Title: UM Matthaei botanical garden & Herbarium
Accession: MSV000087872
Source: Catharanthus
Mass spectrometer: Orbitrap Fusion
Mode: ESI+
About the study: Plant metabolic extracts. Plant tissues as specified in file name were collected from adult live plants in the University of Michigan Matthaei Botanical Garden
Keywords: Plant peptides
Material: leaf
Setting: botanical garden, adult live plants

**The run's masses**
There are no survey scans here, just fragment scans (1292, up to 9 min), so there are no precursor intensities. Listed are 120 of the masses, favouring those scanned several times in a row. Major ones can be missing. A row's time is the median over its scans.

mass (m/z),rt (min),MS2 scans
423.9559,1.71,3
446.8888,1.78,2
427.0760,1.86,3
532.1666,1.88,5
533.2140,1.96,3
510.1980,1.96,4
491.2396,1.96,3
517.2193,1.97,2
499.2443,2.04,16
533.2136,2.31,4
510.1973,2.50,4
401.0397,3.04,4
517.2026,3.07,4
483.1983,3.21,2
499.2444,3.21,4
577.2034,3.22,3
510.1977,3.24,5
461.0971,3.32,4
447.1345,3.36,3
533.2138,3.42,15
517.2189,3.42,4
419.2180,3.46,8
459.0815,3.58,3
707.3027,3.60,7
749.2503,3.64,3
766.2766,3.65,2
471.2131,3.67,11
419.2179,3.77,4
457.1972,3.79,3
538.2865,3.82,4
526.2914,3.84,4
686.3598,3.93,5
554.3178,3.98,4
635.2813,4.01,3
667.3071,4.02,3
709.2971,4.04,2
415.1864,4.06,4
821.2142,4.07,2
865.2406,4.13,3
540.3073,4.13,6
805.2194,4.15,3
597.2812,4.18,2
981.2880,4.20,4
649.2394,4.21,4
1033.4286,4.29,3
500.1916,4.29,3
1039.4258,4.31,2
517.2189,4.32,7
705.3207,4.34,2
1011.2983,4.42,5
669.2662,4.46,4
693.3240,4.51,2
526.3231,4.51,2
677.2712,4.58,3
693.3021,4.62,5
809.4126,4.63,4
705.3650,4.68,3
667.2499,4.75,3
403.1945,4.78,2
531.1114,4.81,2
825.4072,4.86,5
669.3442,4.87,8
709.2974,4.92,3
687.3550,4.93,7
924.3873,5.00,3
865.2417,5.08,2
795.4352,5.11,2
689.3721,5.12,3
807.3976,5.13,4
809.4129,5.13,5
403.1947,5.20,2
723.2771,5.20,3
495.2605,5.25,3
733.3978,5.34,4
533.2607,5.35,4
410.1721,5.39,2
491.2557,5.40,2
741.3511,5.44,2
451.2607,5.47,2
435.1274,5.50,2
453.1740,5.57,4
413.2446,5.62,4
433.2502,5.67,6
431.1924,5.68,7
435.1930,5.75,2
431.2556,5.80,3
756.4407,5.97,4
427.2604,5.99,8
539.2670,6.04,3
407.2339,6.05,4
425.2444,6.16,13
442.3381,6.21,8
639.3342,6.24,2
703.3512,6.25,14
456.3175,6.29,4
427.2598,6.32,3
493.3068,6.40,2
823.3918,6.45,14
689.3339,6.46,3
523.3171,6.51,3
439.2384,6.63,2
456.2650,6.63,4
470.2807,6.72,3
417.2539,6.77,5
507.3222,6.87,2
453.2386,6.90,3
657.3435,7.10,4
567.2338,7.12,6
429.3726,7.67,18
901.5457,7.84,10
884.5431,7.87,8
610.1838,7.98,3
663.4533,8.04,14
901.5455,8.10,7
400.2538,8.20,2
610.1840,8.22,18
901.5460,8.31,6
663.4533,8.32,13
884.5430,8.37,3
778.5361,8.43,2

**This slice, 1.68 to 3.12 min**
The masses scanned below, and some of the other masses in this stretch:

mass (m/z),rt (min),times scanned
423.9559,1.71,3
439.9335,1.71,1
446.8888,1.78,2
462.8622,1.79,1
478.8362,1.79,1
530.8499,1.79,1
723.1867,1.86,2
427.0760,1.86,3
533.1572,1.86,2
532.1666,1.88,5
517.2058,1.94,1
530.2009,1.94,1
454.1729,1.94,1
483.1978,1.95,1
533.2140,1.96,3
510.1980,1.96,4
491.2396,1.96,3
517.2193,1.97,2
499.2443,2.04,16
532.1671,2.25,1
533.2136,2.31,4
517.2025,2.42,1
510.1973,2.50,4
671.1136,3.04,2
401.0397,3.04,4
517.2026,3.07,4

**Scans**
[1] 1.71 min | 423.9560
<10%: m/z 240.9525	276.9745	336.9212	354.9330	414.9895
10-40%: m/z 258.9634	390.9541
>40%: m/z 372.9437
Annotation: Likely inorganic or metal-containing ion. (p = 0.80)

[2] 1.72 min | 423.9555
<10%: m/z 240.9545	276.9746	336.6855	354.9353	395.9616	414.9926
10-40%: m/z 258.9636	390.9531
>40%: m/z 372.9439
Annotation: Likely inorganic or metal-containing ion. (p = 0.80)

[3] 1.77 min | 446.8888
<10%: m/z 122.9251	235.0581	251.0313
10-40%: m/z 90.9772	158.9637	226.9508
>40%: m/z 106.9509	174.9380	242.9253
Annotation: Likely inorganic or metal-containing ion. (p = 0.80)

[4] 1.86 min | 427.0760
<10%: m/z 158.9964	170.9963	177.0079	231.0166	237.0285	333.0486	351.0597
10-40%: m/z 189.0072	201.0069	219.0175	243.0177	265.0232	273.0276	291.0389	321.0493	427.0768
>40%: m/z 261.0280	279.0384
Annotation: Precursor loses C6H10O5 to 265.0232. Ranked ion formulas (unconfirmed): C11H25O13P2+ 0.16.

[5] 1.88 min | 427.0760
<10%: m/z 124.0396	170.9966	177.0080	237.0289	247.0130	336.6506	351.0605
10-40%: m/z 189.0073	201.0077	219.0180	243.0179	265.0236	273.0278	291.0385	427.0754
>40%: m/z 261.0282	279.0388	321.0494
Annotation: Precursor loses C6H10O5 to 265.0236. Ranked ion formulas (unconfirmed): C11H25O13P2+ 0.20; C16H21NaO10P+ 0.18.

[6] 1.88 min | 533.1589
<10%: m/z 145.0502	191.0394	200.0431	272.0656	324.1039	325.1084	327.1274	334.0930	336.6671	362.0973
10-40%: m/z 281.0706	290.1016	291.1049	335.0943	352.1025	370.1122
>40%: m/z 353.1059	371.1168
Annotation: Ranked ion formulas (unconfirmed): C25H29N2O9S+ 0.14.

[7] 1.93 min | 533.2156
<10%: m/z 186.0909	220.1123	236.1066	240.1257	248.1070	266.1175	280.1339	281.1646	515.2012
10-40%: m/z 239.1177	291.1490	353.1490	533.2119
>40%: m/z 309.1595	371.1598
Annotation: Ion C26H33N2O10+, likely [M+H]+ of C26H32N2O10; structure open. (p = 0.87).
Assigned peaks: 533.2119 precursor; 371.1598 C20H23N2O5+; 353.1490 C20H21N2O4+; 309.1595 C19H21N2O2+; 291.1490 C19H19N2O+; 266.1175 C17H16NO2+; 248.1070 C17H14NO+; 239.1177 C15H15N2O+

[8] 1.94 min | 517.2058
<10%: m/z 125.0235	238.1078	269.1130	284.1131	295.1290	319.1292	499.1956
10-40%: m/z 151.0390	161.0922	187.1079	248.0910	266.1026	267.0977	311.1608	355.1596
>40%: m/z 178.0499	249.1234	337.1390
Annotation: By mass alone: 161.0922 C6H13N2O3+, 125.0235 C6H5O3+.

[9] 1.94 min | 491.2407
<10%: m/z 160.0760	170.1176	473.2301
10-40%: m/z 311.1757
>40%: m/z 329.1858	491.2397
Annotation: Ion C25H35N2O8+, likely [M+H]+ of C25H34N2O8; structure open. (p = 0.92).
Assigned peaks: 491.2397 precursor; 329.1858 C19H25N2O3+; 311.1757 C19H23N2O2+; 160.0760 C10H10NO+

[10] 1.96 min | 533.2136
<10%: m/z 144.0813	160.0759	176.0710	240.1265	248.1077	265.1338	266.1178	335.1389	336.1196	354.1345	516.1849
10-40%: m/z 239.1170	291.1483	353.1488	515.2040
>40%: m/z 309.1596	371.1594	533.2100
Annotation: Precursor loses H2O to 515.2040, C6H10O5 to 371.1594, C6H12O6 to 353.1488. Ranked ion formulas (unconfirmed): C26H33N2O10+ 0.64; C27H37N2O5S2+ 0.18. Assuming C26H33N2O10+: fragment formulas: 516.1849 C26H30NO10+, 515.2040 C26H31N2O9+, 371.1594 C20H23N2O5+, 354.1345 C20H20NO5+, 353.1488 C20H21N2O4+, 335.1389 C20H19N2O3+, 309.1596 C19H21N2O2+, 291.1483 C19H19N2O+, 265.1338 C17H17N2O+, 239.1170 C15H15N2O+, 176.0710 C10H10NO2+, 160.0759 C10H10NO+, 144.0813 C10H10N+.

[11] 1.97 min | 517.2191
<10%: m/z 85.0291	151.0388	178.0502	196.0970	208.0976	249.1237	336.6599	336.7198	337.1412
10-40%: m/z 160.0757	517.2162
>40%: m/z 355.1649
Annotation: Ion C26H33N2O9+, likely [M+H]+ of C26H32N2O9; structure open. (p = 0.97).
Assigned peaks: 517.2162 precursor; 355.1649 C20H23N2O4+; 337.1412 C16H21N2O6+; 249.1237 C13H17N2O3+; 208.0976 C11H14NO3+; 178.0502 C9H8NO3+; 160.0757 C10H10NO+
Ranked candidates for C26H32N2O9 [M+H]+: CC1OC=C(C(=O)OC2OC(CO)C(O)C(O)C2O)C2CC3N(CCC34C(=O)Nc3ccccc34)CC12, p=0.08; CC1OC=C(C(=O)O)C2CC3c4[nH]c5cccc(OC6OC(CO)C(O)C(O)C6O)c5c4CCN3CC12 (in silico), p=0.06; none of these, p=0.86

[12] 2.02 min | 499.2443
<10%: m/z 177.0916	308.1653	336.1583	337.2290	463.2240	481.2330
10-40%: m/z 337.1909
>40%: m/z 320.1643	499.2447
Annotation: Ion C27H35N2O7+, likely [M+H]+ of C27H34N2O7; structure open. (p = 0.97).
Assigned peaks: 499.2447 precursor; 463.2240 C27H31N2O5+ (loss of 2 H2O); 337.1909 C21H25N2O2+; 320.1643 C21H22NO2+; 308.1653 C20H22NO2+

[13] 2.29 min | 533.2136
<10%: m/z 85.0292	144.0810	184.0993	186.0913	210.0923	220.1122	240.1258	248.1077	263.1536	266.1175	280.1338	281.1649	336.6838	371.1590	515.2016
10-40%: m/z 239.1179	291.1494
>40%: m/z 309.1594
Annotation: Ion C26H33N2O10+, likely [M+H]+ of C26H32N2O10; structure open. (p = 0.86).
Assigned peaks: 515.2016 C26H31N2O9+ (loss of H2O); 309.1594 C19H21N2O2+; 291.1494 C19H19N2O+; 266.1175 C17H16NO2+; 248.1077 C17H14NO+; 239.1179 C15H15N2O+

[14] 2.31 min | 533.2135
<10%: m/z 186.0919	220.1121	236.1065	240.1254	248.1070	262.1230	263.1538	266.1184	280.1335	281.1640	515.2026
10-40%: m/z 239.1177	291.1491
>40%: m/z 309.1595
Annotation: Ion C26H33N2O10+, likely [M+H]+ of C26H32N2O10; structure open. (p = 0.86).
Assigned peaks: 309.1595 C19H21N2O2+; 291.1491 C19H19N2O+; 248.1070 C17H14NO+; 239.1177 C15H15N2O+

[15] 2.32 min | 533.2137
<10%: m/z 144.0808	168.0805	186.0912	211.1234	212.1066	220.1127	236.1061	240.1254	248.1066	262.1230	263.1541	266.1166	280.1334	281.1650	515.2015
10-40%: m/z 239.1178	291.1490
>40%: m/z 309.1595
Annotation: Ion C26H33N2O10+, likely [M+H]+ of C26H32N2O10; structure open. (p = 0.86).
Assigned peaks: 309.1595 C19H21N2O2+; 291.1490 C19H19N2O+; 266.1166 C17H16NO2+; 248.1066 C17H14NO+; 239.1178 C15H15N2O+

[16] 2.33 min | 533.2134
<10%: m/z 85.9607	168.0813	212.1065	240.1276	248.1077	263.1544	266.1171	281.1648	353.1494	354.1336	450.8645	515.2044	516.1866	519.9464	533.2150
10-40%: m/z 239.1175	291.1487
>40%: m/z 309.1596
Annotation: Ion C26H33N2O10+, likely [M+H]+ of C26H32N2O10; structure open. (p = 0.85).
Assigned peaks: 533.2150 precursor; 515.2044 C26H31N2O9+ (loss of H2O); 309.1596 C19H21N2O2+; 291.1487 C19H19N2O+; 281.1648 C18H21N2O+; 266.1171 C17H16NO2+; 248.1077 C17H14NO+; 239.1175 C15H15N2O+

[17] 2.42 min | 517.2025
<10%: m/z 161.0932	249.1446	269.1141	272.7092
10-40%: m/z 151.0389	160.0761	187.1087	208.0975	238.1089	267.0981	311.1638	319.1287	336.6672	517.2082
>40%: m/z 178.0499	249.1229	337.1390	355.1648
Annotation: Ion C22H33N2O12+, likely [M+H]+ of C22H32N2O12; structure open. (p = 0.74).
Assigned peaks: 517.2082 precursor; 355.1648 C20H23N2O4+; 337.1390 C16H21N2O6+; 319.1287 C16H19N2O5+; 311.1638 C20H23O3+; 269.1141 C12H17N2O5+; 267.0981 C12H15N2O5+; 249.1446 C10H21N2O5+; 249.1229 C13H17N2O3+; 208.0975 C11H14NO3+; 187.1087 C8H15N2O3+; 178.0499 C9H8NO3+; 161.0932 C6H13N2O3+; 160.0761 C10H10NO+; 151.0389 C8H7O3+

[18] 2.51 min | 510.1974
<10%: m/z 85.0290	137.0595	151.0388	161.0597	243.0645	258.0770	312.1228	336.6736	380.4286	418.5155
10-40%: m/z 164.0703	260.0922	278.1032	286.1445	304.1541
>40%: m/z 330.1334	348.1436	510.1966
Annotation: Ion C24H32NO11+, likely [M+H]+ of C24H31NO11; structure open. (p = 0.99). Likely class: Prenol lipids.
Assigned peaks: 510.1966 precursor; 348.1436 C18H22NO6+; 330.1334 C18H20NO5+; 312.1228 C18H18NO4+; 304.1541 C17H22NO4+; 286.1445 C17H20NO3+; 278.1032 C14H16NO5+; 260.0922 C14H14NO4+; 164.0703 C9H10NO2+; 137.0595 C8H9O2+
Ranked candidates for C24H31NO11 [M+H]+: C=CC1C(OC2OC(CO)C(O)C(O)C2O)OC=C(C(=O)O)C1CC1NCCc2cc(O)c(O)cc21 (in silico), p=0.21; C=CC1C(OC2OC(CO)C(O)C(O)C2O)OC=C(C(=O)O)C1C=CC1=CC(C(=O)O)=CN(CC)C1, p=0.04; none of these, p=0.75

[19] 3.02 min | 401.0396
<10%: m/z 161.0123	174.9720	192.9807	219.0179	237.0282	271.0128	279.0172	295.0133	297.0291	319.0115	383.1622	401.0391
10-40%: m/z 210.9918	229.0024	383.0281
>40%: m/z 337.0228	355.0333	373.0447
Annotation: Precursor loses H2O to 383.0281, CO to 373.0447, CH2O2 to 355.0333, CH2O2 + H2O to 337.0228. Ranked ion formulas (unconfirmed): C12H19O11P2+ 0.59; C18H15ClNaO7+ 0.21; C13H13N4O9S+ 0.15. The first would be C12H18O11P2 as [M+H]+. Assuming C12H19O11P2+: fragments: 383.0281 C12H17O10P2+, 373.0447 C11H19O10P2+, 355.0333 C11H17O9P2+, 337.0228 C11H15O8P2+, 297.0291 C9H15O7P2+, 295.0133 C9H13O7P2+, 279.0172 C9H13O6P2+, 271.0128 C7H13O7P2+, 237.0282 C4H15O7P2+, 229.0024 C5H11O6P2+, 219.0179 C4H13O6P2+, 210.9918 C5H9O5P2+, 192.9807 C5H7O4P2+, 161.0123 C2H11O4P2+.

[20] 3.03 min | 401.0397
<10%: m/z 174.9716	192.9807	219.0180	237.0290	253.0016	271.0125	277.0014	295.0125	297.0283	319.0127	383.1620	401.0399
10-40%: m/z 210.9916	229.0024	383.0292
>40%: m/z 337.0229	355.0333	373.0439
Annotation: Precursor loses H2O to 383.0292, CO to 373.0439, CH2O2 to 355.0333, CH2O2 + H2O to 337.0229. Ranked ion formulas (unconfirmed): C12H19O11P2+ 0.67; C13H13N4O9S+ 0.17; C17H15NaO8P+ 0.14. The first would be C12H18O11P2 as [M+H]+. Assuming C12H19O11P2+: fragment formulas: 383.0292 C12H17O10P2+, 373.0439 C11H19O10P2+, 355.0333 C11H17O9P2+, 337.0229 C11H15O8P2+, 319.0127 C11H13O7P2+, 297.0283 C9H15O7P2+, 295.0125 C9H13O7P2+, 277.0014 C9H11O6P2+, 271.0125 C7H13O7P2+, 253.0016 C7H11O6P2+, 237.0290 C4H15O7P2+, 229.0024 C5H11O6P2+, 219.0180 C4H13O6P2+, 210.9916 C5H9O5P2+, 192.9807 C5H7O4P2+.

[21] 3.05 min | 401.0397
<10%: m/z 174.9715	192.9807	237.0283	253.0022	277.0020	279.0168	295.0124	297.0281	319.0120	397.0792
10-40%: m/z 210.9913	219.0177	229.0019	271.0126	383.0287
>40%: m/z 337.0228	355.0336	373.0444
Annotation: Precursor loses H2O to 383.0287, CO to 373.0444, CH2O2 to 355.0336, CH2O2 + H2O to 337.0228. Ranked ion formulas (unconfirmed): C12H19O11P2+ 0.73; C13H13N4O9S+ 0.20. The first would be C12H18O11P2 as [M+H]+. Assuming C12H19O11P2+: peaks explained: 383.0287 C12H17O10P2+, 373.0444 C11H19O10P2+, 355.0336 C11H17O9P2+, 337.0228 C11H15O8P2+, 319.0120 C11H13O7P2+, 297.0281 C9H15O7P2+, 295.0124 C9H13O7P2+, 277.0020 C9H11O6P2+, 271.0126 C7H13O7P2+, 253.0022 C7H11O6P2+, 237.0283 C4H15O7P2+, 229.0019 C5H11O6P2+, 219.0177 C4H13O6P2+, 210.9913 C5H9O5P2+, 192.9807 C5H7O4P2+.

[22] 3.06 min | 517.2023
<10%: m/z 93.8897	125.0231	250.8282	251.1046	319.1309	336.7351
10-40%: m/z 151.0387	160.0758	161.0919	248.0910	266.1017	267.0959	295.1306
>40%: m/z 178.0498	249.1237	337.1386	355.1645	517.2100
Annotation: Precursor loses C6H12O6 to 337.1386. By mass alone: 161.0919 C6H13N2O3+. Ranked ion formulas (unconfirmed): C22H33N2O12+ 0.30.

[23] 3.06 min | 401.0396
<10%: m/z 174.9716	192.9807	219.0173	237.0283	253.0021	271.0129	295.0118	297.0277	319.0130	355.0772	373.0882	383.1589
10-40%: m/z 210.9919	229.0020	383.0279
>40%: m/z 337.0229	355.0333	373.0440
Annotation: Precursor loses CO to 373.0440, CH2O2 to 355.0333, CH2O2 + H2O to 337.0229. Ranked ion formulas (unconfirmed): C12H19O11P2+ 0.67; C13H13N4O9S+ 0.18; C17H15NaO8P+ 0.14. The first would be C12H18O11P2 as [M+H]+. Assuming C12H19O11P2+: fragments: 383.0279 C12H17O10P2+, 373.0440 C11H19O10P2+, 355.0333 C11H17O9P2+, 337.0229 C11H15O8P2+, 319.0130 C11H13O7P2+, 297.0277 C9H15O7P2+, 295.0118 C9H13O7P2+, 271.0129 C7H13O7P2+, 253.0021 C7H11O6P2+, 237.0283 C4H15O7P2+, 229.0020 C5H11O6P2+, 219.0173 C4H13O6P2+, 210.9919 C5H9O5P2+, 192.9807 C5H7O4P2+.

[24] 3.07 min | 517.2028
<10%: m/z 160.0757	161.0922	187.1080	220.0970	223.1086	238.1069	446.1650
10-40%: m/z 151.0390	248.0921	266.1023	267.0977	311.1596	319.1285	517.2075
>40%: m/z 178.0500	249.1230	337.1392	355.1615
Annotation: Ion C22H33N2O12+, likely [M+H]+ of C22H32N2O12; structure open. (p = 0.76).
Assigned peaks: 517.2075 precursor; 446.1650 C19H28NO11+ (loss of C3H5NO); 355.1615 C14H27O10+; 337.1392 C16H21N2O6+; 319.1285 C16H19N2O5+; 311.1596 C15H23N2O5+; 267.0977 C12H15N2O5+; 266.1023 C13H16NO5+; 249.1230 C13H17N2O3+; 248.0921 C13H14NO4+; 238.1069 C12H16NO4+; 223.1086 C11H15N2O3+; 220.0970 C12H14NO3+; 187.1080 C8H15N2O3+; 178.0500 C9H8NO3+; 161.0922 C6H13N2O3+; 160.0757 C10H10NO+; 151.0390 C8H7O3+

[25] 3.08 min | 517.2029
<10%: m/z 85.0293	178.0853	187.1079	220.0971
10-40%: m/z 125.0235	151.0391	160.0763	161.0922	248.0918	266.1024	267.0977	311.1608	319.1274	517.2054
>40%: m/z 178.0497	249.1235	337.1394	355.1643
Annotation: Ion C22H33N2O12+, likely [M+H]+ of C22H32N2O12; structure open. (p = 0.76).
Assigned peaks: 517.2054 precursor; 355.1643 C20H23N2O4+; 337.1394 C16H21N2O6+; 319.1274 C13H21NO8+•; 311.1608 C15H23N2O5+; 267.0977 C12H15N2O5+; 266.1024 C13H16NO5+; 249.1235 C13H17N2O3+; 248.0918 C13H14NO4+; 220.0971 C12H14NO3+; 187.1079 C8H15N2O3+; 178.0497 C9H8NO3+; 161.0922 C6H13N2O3+; 160.0763 C10H10NO+; 151.0391 C8H7O3+; 125.0235 C6H5O3+; 85.0293 C4H5O2+

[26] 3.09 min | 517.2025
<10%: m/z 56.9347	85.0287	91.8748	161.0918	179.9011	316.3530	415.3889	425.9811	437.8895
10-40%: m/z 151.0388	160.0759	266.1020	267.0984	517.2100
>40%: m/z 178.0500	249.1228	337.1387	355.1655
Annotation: Ion C22H33N2O12+, likely [M+H]+ of C22H32N2O12; structure open. (p = 0.71).
Assigned peaks: 355.1655 C20H23N2O4+; 337.1387 C16H21N2O6+; 267.0984 C12H15N2O5+; 266.1020 C13H16NO5+; 249.1228 C13H17N2O3+; 178.0500 C9H8NO3+; 161.0918 C6H13N2O3+; 160.0759 C10H10NO+; 151.0388 C8H7O3+; 85.0287 C4H5O2+

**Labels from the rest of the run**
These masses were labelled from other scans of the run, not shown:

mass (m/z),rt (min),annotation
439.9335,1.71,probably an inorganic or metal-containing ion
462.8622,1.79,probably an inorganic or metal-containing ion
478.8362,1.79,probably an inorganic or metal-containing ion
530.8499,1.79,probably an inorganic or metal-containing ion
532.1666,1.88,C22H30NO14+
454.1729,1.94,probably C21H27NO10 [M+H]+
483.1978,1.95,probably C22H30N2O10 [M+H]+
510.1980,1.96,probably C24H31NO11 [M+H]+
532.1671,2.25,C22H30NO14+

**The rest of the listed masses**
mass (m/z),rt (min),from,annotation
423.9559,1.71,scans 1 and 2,probably an inorganic or metal-containing ion
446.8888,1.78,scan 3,probably an inorganic or metal-containing ion
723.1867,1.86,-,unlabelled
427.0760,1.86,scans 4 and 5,unlabelled
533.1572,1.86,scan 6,unlabelled
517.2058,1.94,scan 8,unlabelled
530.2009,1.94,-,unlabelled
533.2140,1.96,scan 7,probably C26H32N2O10 [M+H]+
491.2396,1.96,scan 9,probably C25H34N2O8 [M+H]+
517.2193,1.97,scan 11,probably C26H32N2O9 [M+H]+
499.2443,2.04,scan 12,probably C27H34N2O7 [M+H]+
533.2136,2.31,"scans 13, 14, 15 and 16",probably C26H32N2O10 [M+H]+
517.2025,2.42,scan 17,probably C22H32N2O12 [M+H]+
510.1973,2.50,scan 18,probably C24H31NO11 [M+H]+
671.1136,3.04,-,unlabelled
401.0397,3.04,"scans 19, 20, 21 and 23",unlabelled
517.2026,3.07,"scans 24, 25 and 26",probably C22H32N2O12 [M+H]+